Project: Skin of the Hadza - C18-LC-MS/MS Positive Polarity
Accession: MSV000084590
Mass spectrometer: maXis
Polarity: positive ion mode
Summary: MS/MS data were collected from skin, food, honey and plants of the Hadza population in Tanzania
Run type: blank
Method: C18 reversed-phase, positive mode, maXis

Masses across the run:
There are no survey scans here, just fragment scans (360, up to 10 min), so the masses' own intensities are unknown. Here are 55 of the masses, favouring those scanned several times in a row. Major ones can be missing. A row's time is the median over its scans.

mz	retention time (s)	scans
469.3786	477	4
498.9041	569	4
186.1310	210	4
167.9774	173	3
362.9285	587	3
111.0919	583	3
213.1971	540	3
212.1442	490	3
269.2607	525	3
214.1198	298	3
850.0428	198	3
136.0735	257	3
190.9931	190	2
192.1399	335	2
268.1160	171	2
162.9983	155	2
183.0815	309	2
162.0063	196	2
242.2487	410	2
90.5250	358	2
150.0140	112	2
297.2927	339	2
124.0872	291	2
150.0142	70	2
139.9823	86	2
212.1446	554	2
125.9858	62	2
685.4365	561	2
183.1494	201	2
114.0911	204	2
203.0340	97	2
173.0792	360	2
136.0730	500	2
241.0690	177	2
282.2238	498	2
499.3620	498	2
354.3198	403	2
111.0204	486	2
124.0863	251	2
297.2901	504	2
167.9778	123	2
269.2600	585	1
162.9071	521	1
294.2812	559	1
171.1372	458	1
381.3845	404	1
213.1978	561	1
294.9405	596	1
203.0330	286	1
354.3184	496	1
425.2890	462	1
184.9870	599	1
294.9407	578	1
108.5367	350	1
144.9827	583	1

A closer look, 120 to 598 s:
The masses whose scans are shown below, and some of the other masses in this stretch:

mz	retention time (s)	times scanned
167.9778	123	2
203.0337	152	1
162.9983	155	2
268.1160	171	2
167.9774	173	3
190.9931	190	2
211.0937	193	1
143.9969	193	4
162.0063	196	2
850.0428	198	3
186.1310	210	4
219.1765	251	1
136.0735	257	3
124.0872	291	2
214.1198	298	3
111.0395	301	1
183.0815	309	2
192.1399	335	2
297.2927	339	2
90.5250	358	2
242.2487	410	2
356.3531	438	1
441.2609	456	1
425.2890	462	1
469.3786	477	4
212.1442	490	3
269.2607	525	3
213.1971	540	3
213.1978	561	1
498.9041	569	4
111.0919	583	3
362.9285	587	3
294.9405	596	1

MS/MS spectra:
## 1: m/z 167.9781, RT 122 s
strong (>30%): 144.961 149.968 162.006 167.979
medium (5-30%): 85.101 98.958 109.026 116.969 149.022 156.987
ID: Precursor loses H2O to 149.968.

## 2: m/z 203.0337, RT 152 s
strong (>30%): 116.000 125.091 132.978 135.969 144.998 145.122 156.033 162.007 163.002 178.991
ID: Unknown.

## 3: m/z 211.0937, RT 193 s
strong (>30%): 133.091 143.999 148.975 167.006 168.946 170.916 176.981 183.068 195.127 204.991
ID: Ion formula C9H16NaO4+; adduct and structure open. This ion alone may not settle the call. Some main peaks are unassigned, so the spectrum may be mixed.

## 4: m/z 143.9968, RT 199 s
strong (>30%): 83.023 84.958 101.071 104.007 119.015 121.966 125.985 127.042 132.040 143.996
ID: Precursor loses H2O to 125.985.

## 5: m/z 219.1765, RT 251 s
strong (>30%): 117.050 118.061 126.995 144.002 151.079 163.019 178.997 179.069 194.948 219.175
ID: Tentative composition C15H23O+. This scan alone may not settle the call. Some main peaks are unassigned, so the spectrum may be mixed.

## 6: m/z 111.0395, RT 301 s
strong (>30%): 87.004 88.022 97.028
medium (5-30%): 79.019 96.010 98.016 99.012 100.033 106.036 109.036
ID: Unassigned.

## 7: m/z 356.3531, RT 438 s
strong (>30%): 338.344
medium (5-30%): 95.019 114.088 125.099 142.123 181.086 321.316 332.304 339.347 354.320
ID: Ion formula C22H46NO2+; adduct and structure open.

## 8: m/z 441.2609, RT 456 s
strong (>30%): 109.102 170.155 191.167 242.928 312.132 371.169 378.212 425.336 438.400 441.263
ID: Small ions: 170.155 C10H20NO+, 109.102 C8H13+.

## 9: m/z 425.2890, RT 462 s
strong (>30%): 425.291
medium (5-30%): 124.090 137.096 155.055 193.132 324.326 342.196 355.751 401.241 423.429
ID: Tentative composition C22H42NaO6+. This ion alone may not settle the call.

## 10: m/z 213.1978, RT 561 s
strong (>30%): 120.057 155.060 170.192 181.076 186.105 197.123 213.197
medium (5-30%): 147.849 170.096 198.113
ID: Precursor loses HNCO to 170.192. Small ions: 170.192 C11H24N+.

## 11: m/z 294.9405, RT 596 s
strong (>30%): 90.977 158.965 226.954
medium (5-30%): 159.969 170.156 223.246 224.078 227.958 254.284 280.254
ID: Likely salt cluster ion.

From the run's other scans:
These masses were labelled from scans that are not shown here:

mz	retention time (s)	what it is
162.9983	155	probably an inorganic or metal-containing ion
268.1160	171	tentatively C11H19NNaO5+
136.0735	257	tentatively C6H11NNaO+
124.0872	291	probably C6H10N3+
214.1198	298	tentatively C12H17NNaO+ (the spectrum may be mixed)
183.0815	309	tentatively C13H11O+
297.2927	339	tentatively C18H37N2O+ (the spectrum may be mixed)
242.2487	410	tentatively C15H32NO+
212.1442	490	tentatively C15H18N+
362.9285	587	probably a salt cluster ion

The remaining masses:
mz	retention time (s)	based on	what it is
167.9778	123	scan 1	unknown
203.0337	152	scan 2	unknown
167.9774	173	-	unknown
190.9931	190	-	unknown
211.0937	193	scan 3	probably C9H16NaO4+ (the spectrum may be mixed)
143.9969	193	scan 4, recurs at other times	unknown (perhaps background, or a peak's tail)
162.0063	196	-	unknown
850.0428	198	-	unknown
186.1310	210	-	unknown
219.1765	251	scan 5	tentatively C15H23O+ (the spectrum may be mixed)
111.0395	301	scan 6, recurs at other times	unknown (perhaps background, or a peak's tail)
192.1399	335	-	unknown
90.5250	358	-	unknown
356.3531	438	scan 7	probably C22H46NO2+
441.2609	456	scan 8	unknown
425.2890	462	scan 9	tentatively C22H42NaO6+
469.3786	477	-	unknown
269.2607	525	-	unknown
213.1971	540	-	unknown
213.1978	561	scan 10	unknown
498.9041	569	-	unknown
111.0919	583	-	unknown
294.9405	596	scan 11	probably a salt cluster ion